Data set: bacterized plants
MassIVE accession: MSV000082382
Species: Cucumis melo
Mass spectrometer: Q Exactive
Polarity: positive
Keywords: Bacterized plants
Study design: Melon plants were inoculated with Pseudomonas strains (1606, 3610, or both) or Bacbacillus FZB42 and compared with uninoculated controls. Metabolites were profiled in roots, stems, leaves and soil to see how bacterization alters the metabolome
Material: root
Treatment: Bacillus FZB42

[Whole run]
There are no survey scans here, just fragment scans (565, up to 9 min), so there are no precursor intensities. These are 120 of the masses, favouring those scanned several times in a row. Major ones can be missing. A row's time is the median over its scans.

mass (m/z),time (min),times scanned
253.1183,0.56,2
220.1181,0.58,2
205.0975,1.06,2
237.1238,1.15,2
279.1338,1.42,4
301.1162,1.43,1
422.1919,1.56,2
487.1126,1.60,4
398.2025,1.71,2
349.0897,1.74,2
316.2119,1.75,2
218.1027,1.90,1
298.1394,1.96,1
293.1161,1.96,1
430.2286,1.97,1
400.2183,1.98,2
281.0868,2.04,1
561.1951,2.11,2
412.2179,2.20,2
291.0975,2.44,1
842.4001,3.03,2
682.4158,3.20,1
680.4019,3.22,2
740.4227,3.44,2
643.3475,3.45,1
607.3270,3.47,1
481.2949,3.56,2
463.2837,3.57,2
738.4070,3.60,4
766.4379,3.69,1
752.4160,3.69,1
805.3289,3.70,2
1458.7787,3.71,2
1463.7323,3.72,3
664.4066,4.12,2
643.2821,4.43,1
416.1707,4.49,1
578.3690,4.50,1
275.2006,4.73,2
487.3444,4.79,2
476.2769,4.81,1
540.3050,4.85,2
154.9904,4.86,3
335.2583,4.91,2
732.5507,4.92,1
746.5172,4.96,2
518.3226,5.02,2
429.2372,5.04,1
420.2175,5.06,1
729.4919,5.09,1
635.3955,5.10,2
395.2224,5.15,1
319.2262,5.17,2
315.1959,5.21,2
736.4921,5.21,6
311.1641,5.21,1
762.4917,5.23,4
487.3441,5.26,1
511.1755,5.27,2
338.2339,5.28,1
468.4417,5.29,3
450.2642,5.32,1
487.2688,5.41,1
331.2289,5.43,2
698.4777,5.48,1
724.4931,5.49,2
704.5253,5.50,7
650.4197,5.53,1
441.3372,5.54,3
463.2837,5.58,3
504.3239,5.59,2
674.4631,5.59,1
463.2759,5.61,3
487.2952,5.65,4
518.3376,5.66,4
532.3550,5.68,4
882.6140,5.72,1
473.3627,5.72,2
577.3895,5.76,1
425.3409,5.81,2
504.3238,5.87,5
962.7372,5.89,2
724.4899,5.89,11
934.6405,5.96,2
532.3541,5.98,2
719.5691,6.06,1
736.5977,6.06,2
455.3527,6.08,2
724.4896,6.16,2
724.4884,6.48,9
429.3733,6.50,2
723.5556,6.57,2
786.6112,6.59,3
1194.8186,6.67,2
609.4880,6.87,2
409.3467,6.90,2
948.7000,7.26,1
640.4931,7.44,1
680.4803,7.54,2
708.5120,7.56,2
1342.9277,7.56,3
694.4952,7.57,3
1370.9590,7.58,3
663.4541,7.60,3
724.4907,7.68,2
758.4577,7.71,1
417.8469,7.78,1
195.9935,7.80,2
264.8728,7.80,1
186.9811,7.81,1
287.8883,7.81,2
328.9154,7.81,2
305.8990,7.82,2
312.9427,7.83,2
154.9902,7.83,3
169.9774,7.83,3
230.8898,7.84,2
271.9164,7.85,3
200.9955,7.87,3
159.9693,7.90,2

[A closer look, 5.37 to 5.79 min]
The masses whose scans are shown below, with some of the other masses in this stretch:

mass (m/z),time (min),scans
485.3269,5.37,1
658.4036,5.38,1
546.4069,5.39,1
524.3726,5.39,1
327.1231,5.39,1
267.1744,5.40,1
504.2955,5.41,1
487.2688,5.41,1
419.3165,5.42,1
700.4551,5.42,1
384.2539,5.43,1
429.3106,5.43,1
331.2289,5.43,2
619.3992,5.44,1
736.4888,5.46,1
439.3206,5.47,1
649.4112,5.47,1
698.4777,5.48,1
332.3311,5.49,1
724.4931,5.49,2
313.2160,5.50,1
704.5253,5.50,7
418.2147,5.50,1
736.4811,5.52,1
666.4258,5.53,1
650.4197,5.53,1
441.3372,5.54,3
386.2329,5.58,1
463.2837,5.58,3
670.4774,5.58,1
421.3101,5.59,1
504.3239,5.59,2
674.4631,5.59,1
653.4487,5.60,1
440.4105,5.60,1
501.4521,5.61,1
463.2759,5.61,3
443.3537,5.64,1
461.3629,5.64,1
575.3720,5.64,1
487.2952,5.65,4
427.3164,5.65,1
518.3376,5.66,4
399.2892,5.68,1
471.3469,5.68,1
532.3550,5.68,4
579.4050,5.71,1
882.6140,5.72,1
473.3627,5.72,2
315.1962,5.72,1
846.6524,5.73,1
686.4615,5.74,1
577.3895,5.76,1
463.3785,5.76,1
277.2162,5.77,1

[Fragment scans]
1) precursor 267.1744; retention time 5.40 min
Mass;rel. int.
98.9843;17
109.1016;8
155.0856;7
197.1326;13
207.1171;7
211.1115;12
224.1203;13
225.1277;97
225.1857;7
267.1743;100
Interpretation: Composition C19H23O+; not identified further. (p = 0.96).
Annotated peaks: 109.1016 C8H13+ (loss of C11H10O); 155.0856 C12H11+ (loss of C7H12O); 197.1326 C15H17+ (loss of C4H6O); 207.1171 C16H15+ (loss of C3H8O); 211.1115 C15H15O+ (loss of C4H8); 224.1203 C16H16O+•; 225.1277 C16H17O+ (loss of C3H6); 267.1743 precursor

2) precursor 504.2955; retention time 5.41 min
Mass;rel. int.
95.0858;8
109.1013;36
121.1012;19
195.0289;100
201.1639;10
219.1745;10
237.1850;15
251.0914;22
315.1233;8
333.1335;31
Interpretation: Ion C28H42NO7+, likely [M+NH4]+ of C28H38O7; structure open. (p = 0.95).
Possible structures for C28H38O7 [M+NH4]+ (probability): Macrocarpal N, CC(=O)CCC1C(C2C(=O)CCC2(C)C(CC(C)C)c2c(O)c(C=O)c(O)c(C=O)c2O)C1(C)C, p=19%; other, p=81%
Annotated peaks: 95.0858 C7H11+; 109.1013 C8H13+; 121.1012 C9H13+; 195.0289 C9H7O5+; 201.1639 C15H21+; 219.1745 C15H23O+; 237.1850 C15H25O2+; 251.0914 C13H15O5+; 315.1233 C18H19O5+ (loss of C10H23NO2); 333.1335 C18H21O6+ (loss of C10H21NO)

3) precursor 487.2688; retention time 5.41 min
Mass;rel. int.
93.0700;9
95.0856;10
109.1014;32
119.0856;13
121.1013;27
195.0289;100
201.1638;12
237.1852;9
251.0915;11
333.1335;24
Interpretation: Comes out with scan 2, and together they fit one molecule, C28H38O7, as [M+NH4]+ there and [M+H]+ here. Tentatively Macrocarpal N, CC(=O)CCC1C(C2C(=O)CCC2(C)C(CC(C)C)c2c(O)c(C=O)c(O)c(C=O)c2O)C1(C)C or a related isomer (C28H38O7, [M+H]+). (p = 0.50). Class: Prenol lipids.
Possible structures for C28H38O7 [M+H]+ (probability): Macrocarpal N, CC(=O)CCC1C(C2C(=O)CCC2(C)C(CC(C)C)c2c(O)c(C=O)c(O)c(C=O)c2O)C1(C)C, p=27%; other, p=73%
Annotated peaks: 93.0700 C7H9+; 95.0856 C7H11+; 109.1014 C8H13+; 119.0856 C9H11+; 121.1013 C9H13+; 195.0289 C9H7O5+; 201.1638 C15H21+; 237.1852 C15H25O2+; 251.0915 C13H15O5+; 333.1335 C18H21O6+ (loss of C10H18O)

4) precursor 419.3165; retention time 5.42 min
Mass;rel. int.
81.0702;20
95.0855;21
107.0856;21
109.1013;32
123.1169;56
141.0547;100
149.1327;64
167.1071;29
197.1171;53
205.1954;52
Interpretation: Composition C26H43O4+; not identified further. (p = 0.99).
Annotated peaks: 81.0702 C6H9+; 95.0855 C7H11+; 107.0856 C8H11+; 109.1013 C8H13+; 123.1169 C9H15+; 141.0547 C7H9O3+; 149.1327 C11H17+; 167.1071 C10H15O2+; 197.1171 C11H17O3+; 205.1954 C15H25+

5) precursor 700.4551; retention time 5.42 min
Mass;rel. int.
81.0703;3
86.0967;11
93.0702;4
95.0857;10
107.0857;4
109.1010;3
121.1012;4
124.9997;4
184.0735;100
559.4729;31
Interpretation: Likely the lipid PS O-31:4 (C37H66NO9P, [M+H]+). (p = 0.77).
Annotated peaks: 86.0967 C5H12N+; 95.0857 C7H11+; 184.0735 C5H15NO4P+; 559.4729 C36H63O4+ (loss of CH4NO5P)

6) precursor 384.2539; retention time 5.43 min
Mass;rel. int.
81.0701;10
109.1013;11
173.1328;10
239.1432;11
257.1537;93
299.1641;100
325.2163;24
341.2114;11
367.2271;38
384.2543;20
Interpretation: Composition C24H34NO3+; not identified further. (p = 0.98).
Annotated peaks: 81.0701 C6H9+; 109.1013 C8H13+; 173.1328 C13H17+; 239.1432 C17H19O+ (loss of C7H15NO2); 257.1537 C17H21O2+ (loss of C7H13NO); 299.1641 C19H23O3+ (loss of C5H11N); 325.2163 C22H29O2+ (loss of C2H5NO); 341.2114 C22H29O3+ (loss of C2H5N); 367.2271 C24H31O3+ (loss of NH3); 384.2543 precursor

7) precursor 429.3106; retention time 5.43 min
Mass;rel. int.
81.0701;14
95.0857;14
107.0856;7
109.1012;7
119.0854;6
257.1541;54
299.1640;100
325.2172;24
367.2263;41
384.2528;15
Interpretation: Ranked ion formulas (unconfirmed): C26H41N2O3+ 0.26. Mass differences fit C2H7N to 384.2528. Small ions: 119.0854 C9H11+, 109.1012 C8H13+, 107.0856 C8H11+, 95.0857 C7H11+, 81.0701 C6H9+.

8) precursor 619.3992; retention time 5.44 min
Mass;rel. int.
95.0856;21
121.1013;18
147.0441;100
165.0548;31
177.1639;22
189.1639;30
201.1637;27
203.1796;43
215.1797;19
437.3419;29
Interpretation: Tentatively 3-O-cis-Coumaroylmaslinic acid, CC1(C)CCC2(C(=O)O)CCC3(C)C(=CCC4C5(C)CC(O)C(OC(=O)C=Cc6ccc(O)cc6)C(C)(C)C5CCC43C)C2C1 or a related isomer (C39H54O6, [M+H]+). (p = 0.52). Class: Prenol lipids.
Possible structures for C39H54O6 [M+H]+ (probability): 3-O-cis-Coumaroylmaslinic acid, CC1(C)CCC2(C(=O)O)CCC3(C)C(=CCC4C5(C)CC(O)C(OC(=O)C=Cc6ccc(O)cc6)C(C)(C)C5CCC43C)C2C1, p=17%; CC1CCC2(C(=O)O)CCC3(C)C(=CCC4C5(C)CC(O)C(OC(=O)C=Cc6ccc(O)cc6)C(C)(C)C5CCC43C)C2C1C, p=9%; other, p=74%
Annotated peaks: 95.0856 C7H11+; 121.1013 C9H13+; 147.0441 C9H7O2+; 165.0548 C9H9O3+; 177.1639 C13H21+; 189.1639 C14H21+; 201.1637 C15H21+; 203.1796 C15H23+; 215.1797 C16H23+; 437.3419 C30H45O2+ (loss of C9H10O4)

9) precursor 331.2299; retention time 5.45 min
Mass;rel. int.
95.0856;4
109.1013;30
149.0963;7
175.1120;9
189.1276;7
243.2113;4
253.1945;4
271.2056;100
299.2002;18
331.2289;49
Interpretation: Small ions: 109.1013 C8H13+.

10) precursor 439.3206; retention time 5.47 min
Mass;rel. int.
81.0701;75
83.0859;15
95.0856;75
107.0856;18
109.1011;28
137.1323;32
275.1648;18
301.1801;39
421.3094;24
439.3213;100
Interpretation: Composition C29H43O3+; not identified further. This scan alone may not settle the call. (p = 0.96).
Annotated peaks: 81.0701 C6H9+; 83.0859 C6H11+; 95.0856 C7H11+; 107.0856 C8H11+; 109.1011 C8H13+; 137.1323 C10H17+; 275.1648 C17H23O3+ (loss of C12H20); 301.1801 C19H25O3+ (loss of C10H18); 421.3094 C29H41O2+ (loss of H2O); 439.3213 precursor

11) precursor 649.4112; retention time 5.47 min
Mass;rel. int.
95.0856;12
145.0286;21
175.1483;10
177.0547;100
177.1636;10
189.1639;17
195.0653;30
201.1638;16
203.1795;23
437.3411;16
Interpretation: Tentatively Eucalyptolic acid, COc1cc(C=CC(=O)OC2C(O)CC3(C)C(CCC4(C)C3CC=C3C5CC(C)(C)CCC5(C(=O)O)CCC34C)C2(C)C)ccc1O or a related isomer (C40H56O7, [M+H]+). (p = 0.52).
Annotated peaks: 95.0856 C7H11+; 145.0286 C9H5O2+; 175.1483 C13H19+; 177.0547 C10H9O3+; 177.1636 C13H21+; 189.1639 C14H21+; 195.0653 C10H11O4+; 201.1638 C15H21+; 203.1795 C15H23+; 437.3411 C30H45O2+

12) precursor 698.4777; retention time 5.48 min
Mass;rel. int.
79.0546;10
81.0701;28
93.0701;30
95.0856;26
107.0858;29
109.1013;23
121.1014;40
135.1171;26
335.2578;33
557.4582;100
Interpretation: [M+H]+ of PE 33:4, C38H68NO8P (rule-based lipid annotation). Only the total of carbons and double bonds is known.
Annotated peaks: 79.0546 C6H7+; 81.0701 C6H9+; 93.0701 C7H9+; 95.0856 C7H11+; 107.0858 C8H11+; 109.1013 C8H13+; 121.1014 C9H13+; 135.1171 C10H15+; 335.2578 C21H35O3+; 557.4582 C36H61O4+ (loss of C2H8NO4P)

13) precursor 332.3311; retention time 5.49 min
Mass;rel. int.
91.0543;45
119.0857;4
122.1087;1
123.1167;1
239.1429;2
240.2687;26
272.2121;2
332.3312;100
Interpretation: Composition C23H42N+; not identified further. (p = 1.00). Class: Benzene and substituted derivatives.
Annotated peaks: 91.0543 C7H7+; 119.0857 C9H11+; 240.2687 C16H34N+ (loss of C7H8); 332.3312 precursor

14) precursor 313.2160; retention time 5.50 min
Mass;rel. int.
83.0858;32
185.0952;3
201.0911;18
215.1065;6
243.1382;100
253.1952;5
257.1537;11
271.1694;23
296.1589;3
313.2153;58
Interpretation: Composition C21H29O2+; not identified further. (p = 0.98).
Annotated peaks: 83.0858 C6H11+; 201.0911 C13H13O2+ (loss of C8H16); 215.1065 C14H15O2+ (loss of C7H14); 243.1382 C16H19O2+ (loss of C5H10); 253.1952 C19H25+ (loss of C2H4O2); 257.1537 C17H21O2+ (loss of C4H8); 271.1694 C18H23O2+ (loss of C3H6); 313.2153 precursor

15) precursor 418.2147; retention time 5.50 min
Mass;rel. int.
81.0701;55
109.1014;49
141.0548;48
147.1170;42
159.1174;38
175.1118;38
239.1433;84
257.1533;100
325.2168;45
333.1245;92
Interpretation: Ranked ion formulas (unconfirmed): C24H33ClNO3+ 0.11. Small ions: 159.1174 C12H15+, 147.1170 C11H15+, 141.0548 C7H9O3+, 109.1014 C8H13+, 81.0701 C6H9+.

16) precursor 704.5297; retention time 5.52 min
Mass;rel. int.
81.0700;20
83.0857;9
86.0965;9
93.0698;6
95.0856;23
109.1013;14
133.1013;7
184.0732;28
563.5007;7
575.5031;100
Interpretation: Small ions: 133.1013 C10H13+, 109.1013 C8H13+, 95.0856 C7H11+, 93.0698 C7H9+, 86.0965 C5H12N+, 83.0857 C6H11+, 81.0700 C6H9+.

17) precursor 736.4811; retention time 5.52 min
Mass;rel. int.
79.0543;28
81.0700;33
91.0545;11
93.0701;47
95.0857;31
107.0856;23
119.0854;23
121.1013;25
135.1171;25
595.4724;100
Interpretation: Ranked ion formulas (unconfirmed): C44H66NO8+ 0.11. Small ions: 135.1171 C10H15+, 121.1013 C9H13+, 119.0854 C9H11+, 107.0856 C8H11+, 95.0857 C7H11+, 93.0701 C7H9+, 91.0545 C7H7+, 81.0700 C6H9+, 79.0543 C6H7+.

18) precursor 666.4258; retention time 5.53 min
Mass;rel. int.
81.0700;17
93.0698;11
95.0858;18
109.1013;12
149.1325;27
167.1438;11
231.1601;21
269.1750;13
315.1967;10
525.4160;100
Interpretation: Small ions: 167.1438 C11H19O+, 149.1325 C11H17+, 109.1013 C8H13+, 95.0858 C7H11+, 93.0698 C7H9+, 81.0700 C6H9+.

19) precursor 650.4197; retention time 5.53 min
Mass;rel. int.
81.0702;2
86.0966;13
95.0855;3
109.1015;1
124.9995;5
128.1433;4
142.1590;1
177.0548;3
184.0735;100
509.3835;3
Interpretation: ether phosphatidylcholine; PC O-28:7; C36H60NO7P; [M+H]+.
Annotated peaks: 86.0966 C5H12N+; 124.9995 C2H6O4P+; 184.0735 C5H15NO4P+

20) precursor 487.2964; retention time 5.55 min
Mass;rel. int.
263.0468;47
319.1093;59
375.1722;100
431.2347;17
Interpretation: Tentatively CC(C)(C)c1cc2c(c(C(C)(C)C)c1)OP(=O)(O)Oc1c(cc(C(C)(C)C)cc1C(C)(C)C)C2 (C29H43O4P, [M+H]+). (p = 0.54). Class: Organic phosphoric acids and derivatives.
Possible structures for C29H43O4P [M+H]+ (probability): CC(C)(C)c1cc2c(c(C(C)(C)C)c1)OP(=O)(O)Oc1c(cc(C(C)(C)C)cc1C(C)(C)C)C2, p=54%; CC(C)(C)c1ccc2c(C(C)(C)C)c1Cc1c(C(C)(C)C)ccc(c1C(C)(C)C)OP(=O)(O)O2, p=4%; COP1(=O)Oc2c(cc(C(C)(C)C)cc2C(C)(C)C)-c2cc(C(C)(C)C)cc(C(C)(C)C)c2O1, p=4%; CC(C)(C)c1cc2c(c(C(C)(C)C)c1)Cc1c(cc(C(C)(C)C)cc1C(C)(C)C)OP(=O)(O)O2, p=4%; other, p=34%
Annotated peaks: 263.0468 C13H12O4P+; 319.1093 C17H20O4P+ (loss of C12H24); 375.1722 C21H28O4P+ (loss of C8H16); 431.2347 C25H36O4P+ (loss of C4H8)

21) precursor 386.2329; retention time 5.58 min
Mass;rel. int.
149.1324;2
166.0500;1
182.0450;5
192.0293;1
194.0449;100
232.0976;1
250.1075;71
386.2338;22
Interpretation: Ion C23H32NO4+, likely [M+H]+ of C23H31NO4; structure open. (p = 0.72).
Annotated peaks: 182.0450 C8H8NO4+; 194.0449 C9H8NO4+ (loss of C14H24); 250.1075 C13H16NO4+ (loss of C10H16); 386.2338 precursor

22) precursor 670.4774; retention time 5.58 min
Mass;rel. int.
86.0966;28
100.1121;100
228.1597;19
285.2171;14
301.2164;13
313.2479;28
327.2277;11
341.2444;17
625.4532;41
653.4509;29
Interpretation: Ion C34H64N5O8+, likely [M+NH4]+ of C34H60N4O8; structure open. (p = 0.97). Class: Peptidomimetics.
Annotated peaks: 86.0966 C5H12N+; 100.1121 C6H14N+; 228.1597 C12H22NO3+; 285.2171 C15H29N2O3+; 301.2164 C20H29O2+; 313.2479 C17H33N2O3+; 327.2277 C17H31N2O4+; 341.2444 C18H33N2O4+; 625.4532 C33H61N4O7+ (loss of CH3NO); 653.4509 C34H61N4O8+ (loss of NH3)

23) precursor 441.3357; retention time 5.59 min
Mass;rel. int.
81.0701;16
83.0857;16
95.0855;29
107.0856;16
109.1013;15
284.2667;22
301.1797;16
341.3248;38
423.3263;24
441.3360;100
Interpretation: Ion formula probably C29H45O3+. This scan alone may not settle the call. (p = 0.89).
Annotated peaks: 81.0701 C6H9+; 83.0857 C6H11+; 95.0855 C7H11+; 107.0856 C8H11+; 109.1013 C8H13+; 301.1797 C19H25O3+ (loss of C10H20); 423.3263 C29H43O2+ (loss of H2O); 441.3360 precursor

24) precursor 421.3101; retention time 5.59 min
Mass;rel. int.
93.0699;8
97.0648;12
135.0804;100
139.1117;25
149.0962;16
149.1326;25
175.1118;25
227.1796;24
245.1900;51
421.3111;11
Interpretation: Ion formula probably C29H41O2+. (p = 0.81).
Annotated peaks: 93.0699 C7H9+; 97.0648 C6H9O+; 135.0804 C9H11O+; 139.1117 C9H15O+; 149.0962 C10H13O+; 149.1326 C11H17+; 175.1118 C12H15O+; 227.1796 C17H23+ (loss of C12H18O2); 245.1900 C17H25O+ (loss of C12H16O); 421.3111 precursor

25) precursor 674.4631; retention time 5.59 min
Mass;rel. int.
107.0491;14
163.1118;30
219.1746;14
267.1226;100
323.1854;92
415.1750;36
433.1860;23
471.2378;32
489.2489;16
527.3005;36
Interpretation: Likely CC(C)(C)c1cc(CCC(=O)OCC(CO)(CO)COC(=O)CCc2cc(C(C)(C)C)c(O)c(C(C)(C)C)c2)cc(C(C)(C)C)c1O (C39H60O8, [M+NH4]+). (p = 0.77).
Possible structures for C39H60O8 [M+NH4]+ (probability): CC(C)(C)c1cc(CCC(=O)OCC(CO)(CO)COC(=O)CCc2cc(C(C)(C)C)c(O)c(C(C)(C)C)c2)cc(C(C)(C)C)c1O, p=77%; other, p=23%
Annotated peaks: 107.0491 C7H7O+ hydroxybenzyl; 163.1118 C11H15O+; 219.1746 C15H23O+ (*Cc1cc(C(C)(C)C)c(O)c(C(C)(C)C)c1); 267.1226 C14H19O5+; 323.1854 C18H27O5+; 433.1860 C23H29O8+; 489.2489 C27H37O8+ (loss of C12H27N)

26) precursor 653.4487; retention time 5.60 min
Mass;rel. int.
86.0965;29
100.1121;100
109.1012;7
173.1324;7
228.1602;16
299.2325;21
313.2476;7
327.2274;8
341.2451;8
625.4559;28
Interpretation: Elutes with scan 22, and together they fit one molecule, C34H60N4O8, as [M+NH4]+ there and [M+H]+ here. So this ion is probably C34H61N4O8+.
Possible structures for C34H60N4O8 [M+H]+ (probability): CC(C)CC1NC(=O)C(C(C)C)NC(=O)C(C(C)C)OC(=O)C(CC(C)C)N(C)C(=O)C(C(C)C)NC(=O)C(CC(C)C)OC1=O, p=10%; Sporidesmolide II, CCC(C)C1N=C(O)C(C(C)C)OC(=O)C(CC(C)C)N(C)C(=O)C(C(C)C)N=C(O)C(C(C)C)OC(=O)C(CC(C)C)N=C1O, p=8%; other, p=82%
Annotated peaks: 86.0965 C5H12N+; 100.1121 C6H14N+; 109.1012 C8H13+; 173.1324 C13H17+; 228.1602 C12H22NO3+; 299.2325 C16H31N2O3+; 313.2476 C17H33N2O3+; 327.2274 C17H31N2O4+; 341.2451 C18H33N2O4+; 625.4559 C33H61N4O7+ (loss of CO)

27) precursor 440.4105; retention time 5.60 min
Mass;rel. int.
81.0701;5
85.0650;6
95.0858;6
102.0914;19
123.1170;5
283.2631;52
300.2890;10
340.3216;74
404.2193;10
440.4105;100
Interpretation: Ion C27H54NO3+, likely [M+H]+ of C27H53NO3; structure open. (p = 0.96).
Possible structures for C27H53NO3 [M+H]+ (probability): CCCCCCCCCCCCCCCC(=O)OCCN1C(C)(C)CC(O)CC1(C)C (in silico), p=20%; other, p=80%
Annotated peaks: 81.0701 C6H9+; 85.0650 C5H9O+; 95.0858 C7H11+; 102.0914 C5H12NO+; 123.1170 C9H15+; 283.2631 C18H35O2+ (loss of C9H19NO); 300.2890 C18H38NO2+ (loss of C9H16O); 340.3216 C21H42NO2+ (loss of C6H12O); 440.4105 precursor

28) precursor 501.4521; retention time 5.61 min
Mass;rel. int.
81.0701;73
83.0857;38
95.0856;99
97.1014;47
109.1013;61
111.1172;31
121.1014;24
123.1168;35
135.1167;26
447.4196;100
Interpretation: Ion C30H61O5+, likely [M+H]+ of C30H60O5; structure open. (p = 0.98).
Possible structures for C30H60O5 [M+H]+ (probability): 15,28,30-trihydroxytriacontanoic acid, O=C(O)CCCCCCCCCCCCCC(O)CCCCCCCCCCCCC(O)CCO, p=6%; 2-[2,2,3,3-tetrakis(2-hydroxyethyl)cycloicosyl]ethanol, OCCC1CCCCCCCCCCCCCCCCCC(CCO)(CCO)C1(CCO)CCO, p=4%; other, p=90%
Annotated peaks: 81.0701 C6H9+; 83.0857 C6H11+; 95.0856 C7H11+; 97.1014 C7H13+; 109.1013 C8H13+; 111.1172 C8H15+; 121.1014 C9H13+; 123.1168 C9H15+; 135.1167 C10H15+; 447.4196 C30H55O2+ (loss of 3 H2O)

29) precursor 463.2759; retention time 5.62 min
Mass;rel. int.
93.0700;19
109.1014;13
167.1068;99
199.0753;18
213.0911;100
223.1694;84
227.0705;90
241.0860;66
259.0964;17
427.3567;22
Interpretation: Small ions: 109.1014 C8H13+, 93.0700 C7H9+.

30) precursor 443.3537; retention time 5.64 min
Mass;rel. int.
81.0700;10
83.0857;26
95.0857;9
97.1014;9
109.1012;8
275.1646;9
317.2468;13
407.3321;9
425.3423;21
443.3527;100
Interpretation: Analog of Ergosterol peroxide (CC(C)C(C)C=CC(C)C1CCC2C1(C)CCC1C23C=CC2(CC(O)CCC12C)OO3); mass difference +14.0157, +CH2. Likely C29H46O3, observed as [M+H]+. Treat the relationship as a lead only.
Annotated peaks: 81.0700 C6H9+; 83.0857 C6H11+; 95.0857 C7H11+; 97.1014 C7H13+; 109.1012 C8H13+; 407.3321 C29H43O+ (loss of 2 H2O); 425.3423 C29H45O2+ (loss of H2O); 443.3527 precursor

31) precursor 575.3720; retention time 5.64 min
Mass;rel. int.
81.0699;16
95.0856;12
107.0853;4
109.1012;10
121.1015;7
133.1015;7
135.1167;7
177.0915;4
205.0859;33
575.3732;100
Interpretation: Ranked ion formulas (unconfirmed): C37H51O5+ 0.36. Small ions: 135.1167 C10H15+, 133.1015 C10H13+, 121.1015 C9H13+, 109.1012 C8H13+, 107.0853 C8H11+, 95.0856 C7H11+, 81.0699 C6H9+.

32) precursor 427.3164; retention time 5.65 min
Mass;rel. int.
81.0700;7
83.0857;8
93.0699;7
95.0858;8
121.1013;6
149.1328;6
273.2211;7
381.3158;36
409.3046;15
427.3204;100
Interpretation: Mass differences fit H2O to 409.3046. Small ions: 149.1328 C11H17+, 121.1013 C9H13+, 95.0858 C7H11+, 93.0699 C7H9+, 83.0857 C6H11+, 81.0700 C6H9+.

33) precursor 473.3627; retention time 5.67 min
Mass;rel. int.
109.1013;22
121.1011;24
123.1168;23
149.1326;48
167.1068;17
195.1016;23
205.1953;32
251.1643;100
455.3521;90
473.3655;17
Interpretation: Level 3: related to the [M+H-H2O]+ ion of Asiatic Acid, CC1CCC2(C(=O)O)CCC3(C)C(=CCC4C5(C)CC(O)C(O)C(C)(CO)C5CCC43C)C2C1C, with +H2 (+2.0157 Da). That gives C30H49O4+. Probably two more hydrogens (a reduced form); the site is not known. The scaffold is a hypothesis.
Annotated peaks: 109.1013 C8H13+; 121.1011 C9H13+; 123.1168 C9H15+; 149.1326 C11H17+; 167.1068 C10H15O2+; 195.1016 C11H15O3+; 205.1953 C15H25+; 251.1643 C15H23O3+; 455.3521 C30H47O3+ (loss of H2O); 473.3655 precursor

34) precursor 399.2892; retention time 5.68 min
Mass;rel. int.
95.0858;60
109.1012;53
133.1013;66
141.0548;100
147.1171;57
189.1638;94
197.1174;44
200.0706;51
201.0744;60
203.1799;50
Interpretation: Ion formula probably C26H39O3+. (p = 0.85).
Annotated peaks: 95.0858 C7H11+; 109.1012 C8H13+; 133.1013 C10H13+; 141.0548 C7H9O3+; 147.1171 C11H15+; 189.1638 C14H21+; 197.1174 C11H17O3+; 203.1799 C15H23+ (loss of C11H16O3)

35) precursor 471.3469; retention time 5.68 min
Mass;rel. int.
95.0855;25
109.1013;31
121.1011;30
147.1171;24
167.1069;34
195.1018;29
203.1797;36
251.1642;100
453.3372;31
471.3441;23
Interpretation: Composition C30H47O4+; not identified further. (p = 1.00).
Annotated peaks: 95.0855 C7H11+; 109.1013 C8H13+; 121.1011 C9H13+; 147.1171 C11H15+; 167.1069 C10H15O2+; 195.1018 C11H15O3+; 203.1797 C15H23+; 251.1642 C15H23O3+; 453.3372 C30H45O3+ (loss of H2O); 471.3441 precursor

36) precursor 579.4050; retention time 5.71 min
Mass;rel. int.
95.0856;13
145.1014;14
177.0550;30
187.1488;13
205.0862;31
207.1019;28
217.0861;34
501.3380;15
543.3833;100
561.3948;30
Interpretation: Ion formula probably C37H55O5+. (p = 0.59).
Annotated peaks: 95.0856 C7H11+; 145.1014 C11H13+; 177.0550 C10H9O3+; 187.1488 C14H19+; 205.0862 C12H13O3+; 207.1019 C12H15O3+; 217.0861 C13H13O3+; 501.3380 C34H45O3+; 543.3833 C37H51O3+ (loss of 2 H2O); 561.3948 C37H53O4+ (loss of H2O)

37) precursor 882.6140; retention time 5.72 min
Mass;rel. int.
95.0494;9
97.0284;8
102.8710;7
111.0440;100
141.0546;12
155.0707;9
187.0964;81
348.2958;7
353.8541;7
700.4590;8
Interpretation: Small ions: 155.0707 C8H11O3+, 141.0546 C7H9O3+, 111.0440 C6H7O2+, 97.0284 C5H5O2+, 95.0494 C6H7O+.

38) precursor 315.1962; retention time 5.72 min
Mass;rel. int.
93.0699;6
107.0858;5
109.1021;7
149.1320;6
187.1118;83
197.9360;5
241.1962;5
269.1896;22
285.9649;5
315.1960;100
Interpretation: Composition C20H27O3+; not identified further. (p = 1.00). Class: Prenol lipids.
Annotated peaks: 93.0699 C7H9+; 107.0858 C8H11+; 109.1021 C8H13+; 149.1320 C11H17+ (loss of C9H10O3); 187.1118 C13H15O+ (loss of C7H12O2); 241.1962 C18H25+ (loss of C2H2O3); 269.1896 C19H25O+ (loss of CH2O2); 315.1960 precursor

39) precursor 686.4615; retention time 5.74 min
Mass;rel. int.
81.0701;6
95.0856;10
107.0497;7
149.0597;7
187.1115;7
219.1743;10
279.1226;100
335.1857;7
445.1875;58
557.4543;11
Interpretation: Ion C40H64NO8+, likely [M+NH4]+ of C40H60O8; structure open. (p = 0.92).
Possible structures for C40H60O8 [M+NH4]+ (probability): CC(C)(C)c1cc(CCC(=O)OCC2(COC(=O)CCc3cc(C(C)(C)C)c(O)c(C(C)(C)C)c3)COCOC2)cc(C(C)(C)C)c1O (in silico), p=19%; CC(COC=O)(COC(=O)CCc1cc(C(C)(C)C)c(O)c(C(C)(C)C)c1)COC(=O)CCc1cc(C(C)(C)C)c(O)c(C(C)(C)C)c1, p=5%; other, p=76%
Annotated peaks: 81.0701 C6H9+; 95.0856 C7H11+; 107.0497 C7H7O+; 149.0597 C9H9O2+; 187.1115 C13H15O+; 219.1743 C15H23O+; 279.1226 C15H19O5+; 335.1857 C19H27O5+; 445.1875 C24H29O8+

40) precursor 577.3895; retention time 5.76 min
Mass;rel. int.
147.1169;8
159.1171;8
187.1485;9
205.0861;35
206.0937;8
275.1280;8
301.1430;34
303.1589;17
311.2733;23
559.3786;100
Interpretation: Ion formula probably C37H53O5+. (p = 0.81).
Annotated peaks: 147.1169 C11H15+; 159.1171 C12H15+; 187.1485 C14H19+; 205.0861 C12H13O3+; 275.1280 C16H19O4+; 301.1430 C18H21O4+; 303.1589 C18H23O4+; 311.2733 C23H35+; 559.3786 C37H51O4+ (loss of H2O)

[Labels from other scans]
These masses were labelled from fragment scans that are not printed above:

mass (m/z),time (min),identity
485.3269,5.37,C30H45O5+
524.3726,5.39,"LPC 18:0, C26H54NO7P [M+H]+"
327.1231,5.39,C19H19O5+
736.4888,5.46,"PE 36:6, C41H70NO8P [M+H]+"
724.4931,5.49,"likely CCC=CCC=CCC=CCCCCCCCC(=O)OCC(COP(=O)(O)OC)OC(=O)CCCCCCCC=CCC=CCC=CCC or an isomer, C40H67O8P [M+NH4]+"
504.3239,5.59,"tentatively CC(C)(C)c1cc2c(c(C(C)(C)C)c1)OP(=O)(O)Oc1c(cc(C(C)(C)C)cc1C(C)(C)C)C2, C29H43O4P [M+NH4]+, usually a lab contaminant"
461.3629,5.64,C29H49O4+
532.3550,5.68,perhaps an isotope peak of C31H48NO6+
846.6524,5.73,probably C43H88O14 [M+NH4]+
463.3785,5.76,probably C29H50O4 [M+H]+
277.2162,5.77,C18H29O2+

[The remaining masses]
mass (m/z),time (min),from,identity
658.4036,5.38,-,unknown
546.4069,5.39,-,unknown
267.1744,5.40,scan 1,C19H23O+
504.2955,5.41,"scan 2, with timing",probably [M+NH4]+ of the molecule that gives 487.2688 (tentatively Macrocarpal N or an isomer)
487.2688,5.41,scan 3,"tentatively Macrocarpal N or an isomer, C28H38O7 [M+H]+"
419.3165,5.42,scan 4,C26H43O4+
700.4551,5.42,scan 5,"likely PS O-31:4, C37H66NO9P [M+H]+"
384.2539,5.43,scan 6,C24H34NO3+
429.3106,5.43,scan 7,unknown
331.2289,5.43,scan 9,unknown
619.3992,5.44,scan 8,"tentatively 3-O-cis-Coumaroylmaslinic acid or an isomer, C39H54O6 [M+H]+"
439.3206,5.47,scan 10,probably C29H43O3+
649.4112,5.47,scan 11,"tentatively Eucalyptolic acid or an isomer, C40H56O7 [M+H]+"
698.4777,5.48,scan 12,"PE 33:4, C38H68NO8P [M+H]+"
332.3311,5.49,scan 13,C23H42N+
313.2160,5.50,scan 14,C21H29O2+
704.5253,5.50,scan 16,unknown
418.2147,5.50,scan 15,unknown
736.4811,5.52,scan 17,unknown
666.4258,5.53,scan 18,unknown
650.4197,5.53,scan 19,"PC O-28:7, C36H60NO7P [M+H]+"
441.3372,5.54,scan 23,tentatively C29H45O3+
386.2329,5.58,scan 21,probably C23H31NO4 [M+H]+
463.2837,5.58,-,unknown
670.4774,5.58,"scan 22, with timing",probably [M+NH4]+ of the molecule that gives 653.4487 (C34H60N4O8)
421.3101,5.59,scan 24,tentatively C29H41O2+
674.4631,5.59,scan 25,"likely CC(C)(C)c1cc(CCC(=O)OCC(CO)(CO)COC(=O)CCc2cc(C(C)(C)C)c(O)c(C(C)(C)C)c2)cc(C(C)(C)C)c1O, C39H60O8 [M+NH4]+, usually a lab contaminant"
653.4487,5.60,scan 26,probably C34H60N4O8 [M+H]+
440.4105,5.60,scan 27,probably C27H53NO3 [M+H]+
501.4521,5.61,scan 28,probably C30H60O5 [M+H]+
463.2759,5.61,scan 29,unknown
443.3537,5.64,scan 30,probably C29H46O3 [M+H]+
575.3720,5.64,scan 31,unknown
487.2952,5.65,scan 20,"tentatively CC(C)(C)c1cc2c(c(C(C)(C)C)c1)OP(=O)(O)Oc1c(cc(C(C)(C)C)cc1C(C)(C)C)C2, C29H43O4P [M+H]+, usually a lab contaminant"
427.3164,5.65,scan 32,unknown
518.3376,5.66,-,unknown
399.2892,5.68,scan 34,tentatively C26H39O3+
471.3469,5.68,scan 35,C30H47O4+
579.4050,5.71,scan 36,tentatively C37H55O5+
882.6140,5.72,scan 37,unknown
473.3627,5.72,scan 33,C30H49O4+
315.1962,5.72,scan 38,C20H27O3+
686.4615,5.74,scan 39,probably C40H60O8 [M+NH4]+
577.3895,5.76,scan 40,tentatively C37H53O5+

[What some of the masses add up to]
- At 5.41 min, 2 masses probably come from one molecule, tentatively Macrocarpal N or an isomer (C28H38O7): 487.2688 [M+H]+ and 504.2955 [M+NH4]+.
- At 5.60 min, 2 masses probably come from one molecule, C34H60N4O8: 653.4487 [M+H]+ and 670.4774 [M+NH4]+.